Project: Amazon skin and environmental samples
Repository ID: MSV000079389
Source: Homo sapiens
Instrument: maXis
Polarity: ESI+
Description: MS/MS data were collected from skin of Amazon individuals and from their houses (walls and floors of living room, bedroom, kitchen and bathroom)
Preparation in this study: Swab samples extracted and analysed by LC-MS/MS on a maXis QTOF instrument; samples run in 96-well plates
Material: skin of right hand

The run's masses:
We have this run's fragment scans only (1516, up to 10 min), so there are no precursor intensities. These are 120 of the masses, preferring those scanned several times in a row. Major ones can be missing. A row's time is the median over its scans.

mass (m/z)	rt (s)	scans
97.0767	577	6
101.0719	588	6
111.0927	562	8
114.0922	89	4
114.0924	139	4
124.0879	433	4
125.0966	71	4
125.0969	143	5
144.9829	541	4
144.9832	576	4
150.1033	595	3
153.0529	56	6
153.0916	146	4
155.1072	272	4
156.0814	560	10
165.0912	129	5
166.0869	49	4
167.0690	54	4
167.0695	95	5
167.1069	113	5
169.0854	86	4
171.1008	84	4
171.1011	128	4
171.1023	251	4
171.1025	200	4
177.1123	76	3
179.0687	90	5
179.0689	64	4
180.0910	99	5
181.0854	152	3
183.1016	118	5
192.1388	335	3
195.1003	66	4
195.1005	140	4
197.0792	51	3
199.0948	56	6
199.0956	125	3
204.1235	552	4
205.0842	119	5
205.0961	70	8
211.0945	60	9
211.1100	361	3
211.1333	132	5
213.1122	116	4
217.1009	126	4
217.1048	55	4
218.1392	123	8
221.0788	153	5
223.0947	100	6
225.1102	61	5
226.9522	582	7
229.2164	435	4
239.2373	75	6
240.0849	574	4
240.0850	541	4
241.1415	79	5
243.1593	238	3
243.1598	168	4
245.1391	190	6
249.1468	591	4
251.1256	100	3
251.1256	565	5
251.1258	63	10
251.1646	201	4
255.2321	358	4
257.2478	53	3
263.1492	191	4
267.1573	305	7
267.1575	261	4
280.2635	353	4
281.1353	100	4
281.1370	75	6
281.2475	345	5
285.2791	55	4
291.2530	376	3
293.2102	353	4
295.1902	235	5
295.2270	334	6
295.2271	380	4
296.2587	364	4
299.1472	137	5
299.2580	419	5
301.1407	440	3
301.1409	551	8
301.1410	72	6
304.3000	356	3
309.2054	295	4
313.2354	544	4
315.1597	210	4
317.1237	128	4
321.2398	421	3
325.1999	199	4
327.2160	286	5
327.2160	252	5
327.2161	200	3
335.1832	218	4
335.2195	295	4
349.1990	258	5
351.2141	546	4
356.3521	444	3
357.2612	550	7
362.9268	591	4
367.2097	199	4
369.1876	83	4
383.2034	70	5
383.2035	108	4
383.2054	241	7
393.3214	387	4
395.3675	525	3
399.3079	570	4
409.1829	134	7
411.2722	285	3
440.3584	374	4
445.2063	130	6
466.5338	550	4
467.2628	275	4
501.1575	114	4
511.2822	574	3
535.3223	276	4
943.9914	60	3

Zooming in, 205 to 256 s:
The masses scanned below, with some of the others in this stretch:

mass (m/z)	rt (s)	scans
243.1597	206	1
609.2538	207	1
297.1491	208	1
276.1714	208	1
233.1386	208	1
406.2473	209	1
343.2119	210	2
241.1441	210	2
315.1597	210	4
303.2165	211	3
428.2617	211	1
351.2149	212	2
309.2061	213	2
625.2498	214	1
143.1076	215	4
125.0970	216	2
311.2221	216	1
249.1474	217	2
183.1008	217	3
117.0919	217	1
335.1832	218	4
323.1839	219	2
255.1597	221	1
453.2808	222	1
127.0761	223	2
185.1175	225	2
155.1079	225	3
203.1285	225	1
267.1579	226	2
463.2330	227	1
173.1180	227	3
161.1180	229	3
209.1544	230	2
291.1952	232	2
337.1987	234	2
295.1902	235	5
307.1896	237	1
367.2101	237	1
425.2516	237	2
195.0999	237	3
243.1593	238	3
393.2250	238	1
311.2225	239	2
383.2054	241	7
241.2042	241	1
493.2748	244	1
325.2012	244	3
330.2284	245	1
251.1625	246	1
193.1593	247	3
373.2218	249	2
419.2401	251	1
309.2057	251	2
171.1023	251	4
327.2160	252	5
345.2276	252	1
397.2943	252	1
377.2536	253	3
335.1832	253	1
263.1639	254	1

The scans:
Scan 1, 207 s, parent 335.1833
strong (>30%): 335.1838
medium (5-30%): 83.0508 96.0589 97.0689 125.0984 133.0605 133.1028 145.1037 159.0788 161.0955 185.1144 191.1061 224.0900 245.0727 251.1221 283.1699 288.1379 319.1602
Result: Ion formula probably C17H28NaO5+.

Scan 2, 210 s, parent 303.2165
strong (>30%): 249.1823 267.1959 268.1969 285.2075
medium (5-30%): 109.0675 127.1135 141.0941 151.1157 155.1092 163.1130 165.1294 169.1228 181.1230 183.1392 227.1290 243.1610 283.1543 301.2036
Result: The ion is C16H31O5+. A better scan would help confirm this.

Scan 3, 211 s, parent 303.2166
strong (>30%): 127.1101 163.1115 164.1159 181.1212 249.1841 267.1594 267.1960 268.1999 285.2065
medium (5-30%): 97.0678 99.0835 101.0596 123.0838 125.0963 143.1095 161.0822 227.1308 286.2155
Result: The ion is C16H31O5+.

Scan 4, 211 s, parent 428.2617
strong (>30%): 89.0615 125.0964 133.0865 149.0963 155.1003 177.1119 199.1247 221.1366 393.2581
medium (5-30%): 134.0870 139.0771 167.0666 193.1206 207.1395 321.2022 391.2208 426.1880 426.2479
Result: Fragments with one fitting formula: 133.0865 C6H13O3+, 125.0964 C8H13O+.

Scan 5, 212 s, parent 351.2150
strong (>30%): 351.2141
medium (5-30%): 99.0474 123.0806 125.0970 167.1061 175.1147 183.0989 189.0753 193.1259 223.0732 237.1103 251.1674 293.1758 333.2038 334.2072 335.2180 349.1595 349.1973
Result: Ion formula probably C20H31O5+. A better scan would help confirm this.

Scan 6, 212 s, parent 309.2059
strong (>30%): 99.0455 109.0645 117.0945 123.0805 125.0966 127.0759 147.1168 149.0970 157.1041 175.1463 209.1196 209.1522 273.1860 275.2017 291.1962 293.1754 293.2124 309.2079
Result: The ion is C18H29O4+.

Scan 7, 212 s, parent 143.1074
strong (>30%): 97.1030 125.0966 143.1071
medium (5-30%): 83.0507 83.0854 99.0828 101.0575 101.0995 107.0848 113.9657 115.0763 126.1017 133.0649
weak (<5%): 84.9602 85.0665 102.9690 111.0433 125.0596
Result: Ion C8H15O2+, likely [M+H]+ of C8H14O2; structure open. A better scan would help confirm this.
Peak formulas, by exact mass: 143.1071 C8H15O2+ (precursor) | 125.0966 C8H13O+ (loss of H2O) | 115.0763 C6H11O2+ (loss of C2H4) | 107.0848 C8H11+ (loss of 2 H2O) | 83.0854 C6H11+ (loss of C2H4O2)
Chance of each structure for C8H14O2 [M+H]+: gamma-Octanolactone, CCCCC1CCC(=O)O1: 0.09 | 3,6-Octanedione, CCC(=O)CCC(=O)CC: 0.04 | 6-methylheptane-2,5-dione, CC(=O)CCC(=O)C(C)C: 0.03 | 3-methylheptane-2,6-dione, CC(=O)CCC(C)C(C)=O: 0.03 | 2,5-Octanedione, CCCC(=O)CCC(C)=O: 0.03 | something else: 0.78

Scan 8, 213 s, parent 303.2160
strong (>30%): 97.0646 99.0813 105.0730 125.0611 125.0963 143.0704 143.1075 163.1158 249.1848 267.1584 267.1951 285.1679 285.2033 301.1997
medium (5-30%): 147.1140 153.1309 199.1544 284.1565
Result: Neutral losses: 2 H2O to 267.1951, 3 H2O to 249.1848. Fragments with one fitting formula: 143.1075 C8H15O2+, 99.0813 C6H11O+.

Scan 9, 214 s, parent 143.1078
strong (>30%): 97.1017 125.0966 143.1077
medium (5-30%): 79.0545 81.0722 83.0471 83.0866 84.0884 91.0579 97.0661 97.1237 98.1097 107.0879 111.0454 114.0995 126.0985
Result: Ion C8H15O2+, likely [M+H]+ of C8H14O2; structure open. A better scan would help confirm this.
Peak formulas, by exact mass: 143.1077 C8H15O2+ (precursor) | 125.0966 C8H13O+ (loss of H2O) | 97.1017 C7H13+ (loss of CH2O2) | 79.0545 C6H7+
Chance of each structure for C8H14O2 [M+H]+: CCCC1CCCC(=O)O1: 0.23 | gamma-Octanolactone, CCCCC1CCC(=O)O1: 0.03 | something else: 0.74

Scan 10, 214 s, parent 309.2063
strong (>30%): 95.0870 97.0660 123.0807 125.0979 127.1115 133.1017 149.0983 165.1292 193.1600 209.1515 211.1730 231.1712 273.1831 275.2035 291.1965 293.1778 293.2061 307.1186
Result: The ion is C18H29O4+. A better scan would help confirm this.

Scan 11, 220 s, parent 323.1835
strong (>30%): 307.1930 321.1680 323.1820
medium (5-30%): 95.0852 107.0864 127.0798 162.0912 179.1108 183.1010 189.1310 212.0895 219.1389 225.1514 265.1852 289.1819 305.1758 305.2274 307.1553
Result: Fragments with one fitting formula: 107.0864 C8H11+, 95.0852 C7H11+.

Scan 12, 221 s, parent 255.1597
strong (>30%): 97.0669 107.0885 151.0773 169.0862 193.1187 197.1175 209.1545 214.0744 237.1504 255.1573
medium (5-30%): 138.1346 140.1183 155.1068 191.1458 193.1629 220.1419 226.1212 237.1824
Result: Ion formula probably C14H23O4+. Some main peaks are unassigned, so the spectrum may be mixed.

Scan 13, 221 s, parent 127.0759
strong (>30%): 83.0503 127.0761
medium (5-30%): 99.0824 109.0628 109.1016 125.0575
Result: Ion formula probably C7H11O2+. A better scan would help confirm this.

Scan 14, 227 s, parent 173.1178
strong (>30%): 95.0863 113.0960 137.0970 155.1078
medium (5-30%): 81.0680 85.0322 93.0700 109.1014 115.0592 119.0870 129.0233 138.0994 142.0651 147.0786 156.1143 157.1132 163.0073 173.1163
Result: Ion C9H17O3+, likely [M+H]+ of C9H16O3; structure open. A better scan would help confirm this.
Peak formulas, by exact mass: 173.1163 C9H17O3+ (precursor) | 137.0970 C9H13O+ (loss of 2 H2O) | 113.0960 C7H13O+ (loss of C2H4O2) | 109.1014 C8H13+ (loss of CH2O2 + H2O) | 95.0863 C7H11+ (loss of C2H6O3) | 93.0700 C7H9+

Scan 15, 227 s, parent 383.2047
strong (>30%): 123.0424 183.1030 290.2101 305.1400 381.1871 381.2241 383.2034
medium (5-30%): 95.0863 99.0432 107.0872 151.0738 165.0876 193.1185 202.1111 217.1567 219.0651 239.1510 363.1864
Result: Fragments with one fitting formula: 95.0863 C7H11+.

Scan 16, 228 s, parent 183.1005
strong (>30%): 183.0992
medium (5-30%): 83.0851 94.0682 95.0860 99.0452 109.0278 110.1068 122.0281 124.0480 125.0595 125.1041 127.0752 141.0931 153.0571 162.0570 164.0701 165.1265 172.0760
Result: Fragments with one fitting formula: 95.0860 C7H11+, 83.0851 C6H11+.

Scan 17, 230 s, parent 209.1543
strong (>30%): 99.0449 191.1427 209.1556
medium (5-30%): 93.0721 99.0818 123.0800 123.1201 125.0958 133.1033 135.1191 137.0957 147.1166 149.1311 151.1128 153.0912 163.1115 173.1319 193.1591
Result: Neutral losses: H2O to 191.1427, 2 H2O to 173.1319, C2H6O to 163.1115, C4H8 to 153.0912. Ranked ion formulas (unconfirmed): C13H21O2+, score 0.92. Assuming C13H21O2+: assigned product ions: 191.1427 C13H19O+, 173.1319 C13H17+, 163.1115 C11H15O+, 153.0912 C9H13O2+, 151.1128 C10H15O+, 147.1166 C11H15+, 137.0957 C9H13O+, 125.0958 C8H13O+, 123.0800 C8H11O+, 99.0449 C5H7O2+.

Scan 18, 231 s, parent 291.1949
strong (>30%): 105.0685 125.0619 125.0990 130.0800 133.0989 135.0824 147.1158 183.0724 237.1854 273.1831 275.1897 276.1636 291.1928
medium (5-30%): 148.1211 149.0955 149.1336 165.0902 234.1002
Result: Neutral losses: H2O to 273.1831.

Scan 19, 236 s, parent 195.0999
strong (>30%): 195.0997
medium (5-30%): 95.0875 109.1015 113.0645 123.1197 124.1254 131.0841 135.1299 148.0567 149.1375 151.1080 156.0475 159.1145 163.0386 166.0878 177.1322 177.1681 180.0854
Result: Neutral losses: CH2O2 + H2O to 131.0841. Fragments with one fitting formula: 109.1015 C8H13+.

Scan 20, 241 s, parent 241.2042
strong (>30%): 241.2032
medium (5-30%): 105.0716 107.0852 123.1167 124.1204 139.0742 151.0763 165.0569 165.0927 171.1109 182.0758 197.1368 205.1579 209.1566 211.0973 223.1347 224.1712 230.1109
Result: No confident match or formula.

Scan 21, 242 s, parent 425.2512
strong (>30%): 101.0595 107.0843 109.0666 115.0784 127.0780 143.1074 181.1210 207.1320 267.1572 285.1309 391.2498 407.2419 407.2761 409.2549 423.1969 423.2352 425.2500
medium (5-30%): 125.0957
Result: Neutral losses: H2O to 407.2419. Fragments with one fitting formula: 143.1074 C8H15O2+.

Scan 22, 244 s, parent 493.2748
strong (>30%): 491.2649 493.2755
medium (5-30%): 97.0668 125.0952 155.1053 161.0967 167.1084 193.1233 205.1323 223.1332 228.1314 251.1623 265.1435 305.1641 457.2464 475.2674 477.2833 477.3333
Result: Not annotated.

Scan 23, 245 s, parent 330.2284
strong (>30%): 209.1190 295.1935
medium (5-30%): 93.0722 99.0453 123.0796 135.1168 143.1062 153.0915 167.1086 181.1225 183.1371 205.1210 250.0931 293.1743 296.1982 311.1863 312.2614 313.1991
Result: Ion formula probably C17H32NO5+.

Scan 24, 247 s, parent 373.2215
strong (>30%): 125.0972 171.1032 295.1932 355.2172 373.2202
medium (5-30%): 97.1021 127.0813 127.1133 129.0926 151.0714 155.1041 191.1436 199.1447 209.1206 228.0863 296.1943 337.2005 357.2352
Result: Neutral losses: 2 H2O to 337.2005. Fragments with one fitting formula: 97.1021 C7H13+.

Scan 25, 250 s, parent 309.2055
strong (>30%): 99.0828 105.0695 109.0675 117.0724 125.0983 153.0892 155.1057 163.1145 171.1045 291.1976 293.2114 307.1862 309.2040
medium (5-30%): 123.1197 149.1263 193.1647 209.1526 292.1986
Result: Ion formula probably C18H29O4+. Some main peaks are unassigned, so the spectrum may be mixed.

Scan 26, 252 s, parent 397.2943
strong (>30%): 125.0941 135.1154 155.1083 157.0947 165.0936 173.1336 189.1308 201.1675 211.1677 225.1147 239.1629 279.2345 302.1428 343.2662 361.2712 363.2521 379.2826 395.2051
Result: Ion formula probably C23H41O5+. A better scan would help confirm this.

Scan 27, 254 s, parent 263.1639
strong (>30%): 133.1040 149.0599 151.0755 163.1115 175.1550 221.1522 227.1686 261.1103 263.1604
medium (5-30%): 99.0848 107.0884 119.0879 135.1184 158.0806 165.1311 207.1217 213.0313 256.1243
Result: Ion formula probably C16H23O3+. Some main peaks are unassigned, so the spectrum may be mixed.

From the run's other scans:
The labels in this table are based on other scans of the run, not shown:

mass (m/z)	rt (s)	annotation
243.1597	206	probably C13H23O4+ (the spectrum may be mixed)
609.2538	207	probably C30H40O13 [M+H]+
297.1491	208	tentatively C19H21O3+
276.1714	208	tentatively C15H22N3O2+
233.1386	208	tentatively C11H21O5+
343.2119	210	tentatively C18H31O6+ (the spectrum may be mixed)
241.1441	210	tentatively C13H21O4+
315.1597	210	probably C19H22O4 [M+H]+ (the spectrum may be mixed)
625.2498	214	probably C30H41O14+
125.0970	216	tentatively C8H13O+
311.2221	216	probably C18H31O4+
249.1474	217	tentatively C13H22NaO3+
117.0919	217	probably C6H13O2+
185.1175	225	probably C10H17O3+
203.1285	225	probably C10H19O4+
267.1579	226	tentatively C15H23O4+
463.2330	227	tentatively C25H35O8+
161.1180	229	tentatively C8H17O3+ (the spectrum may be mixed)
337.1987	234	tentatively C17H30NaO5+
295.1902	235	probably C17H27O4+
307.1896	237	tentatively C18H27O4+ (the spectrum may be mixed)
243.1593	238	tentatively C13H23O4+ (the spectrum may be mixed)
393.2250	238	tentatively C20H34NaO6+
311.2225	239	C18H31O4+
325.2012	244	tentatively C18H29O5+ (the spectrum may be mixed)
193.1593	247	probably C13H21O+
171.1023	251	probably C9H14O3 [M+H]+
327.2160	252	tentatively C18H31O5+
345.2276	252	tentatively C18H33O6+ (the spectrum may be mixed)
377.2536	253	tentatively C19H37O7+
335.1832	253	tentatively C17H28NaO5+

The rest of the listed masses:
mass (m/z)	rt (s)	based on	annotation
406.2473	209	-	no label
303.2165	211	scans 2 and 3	probably C16H31O5+
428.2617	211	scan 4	no label
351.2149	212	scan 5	tentatively C20H31O5+
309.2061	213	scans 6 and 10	probably C18H29O4+
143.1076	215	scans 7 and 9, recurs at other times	probably C8H14O2 [M+H]+ (perhaps background, or a peak's tail)
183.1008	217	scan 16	no label
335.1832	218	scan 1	tentatively C17H28NaO5+
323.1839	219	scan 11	no label
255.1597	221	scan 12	tentatively C14H23O4+ (the spectrum may be mixed)
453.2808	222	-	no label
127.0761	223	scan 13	tentatively C7H11O2+
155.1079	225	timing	probably [M+H-H2O]+ of the molecule that gives 173.1180 (C9H16O3)
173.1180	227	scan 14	probably C9H16O3 [M+H]+
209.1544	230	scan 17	no label
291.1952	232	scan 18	no label
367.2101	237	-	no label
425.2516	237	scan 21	no label
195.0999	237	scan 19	no label
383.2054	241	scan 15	no label
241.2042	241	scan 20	no label
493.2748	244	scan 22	no label
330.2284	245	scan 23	tentatively C17H32NO5+
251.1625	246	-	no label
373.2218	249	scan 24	no label
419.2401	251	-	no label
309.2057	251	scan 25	tentatively C18H29O4+ (the spectrum may be mixed)
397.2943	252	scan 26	tentatively C23H41O5+
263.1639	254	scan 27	tentatively C16H23O3+ (the spectrum may be mixed)

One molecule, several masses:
- At 227 s, 2 masses probably come from one molecule, C9H16O3: 173.1180 [M+H]+ and 155.1079 [M+H-H2O]+.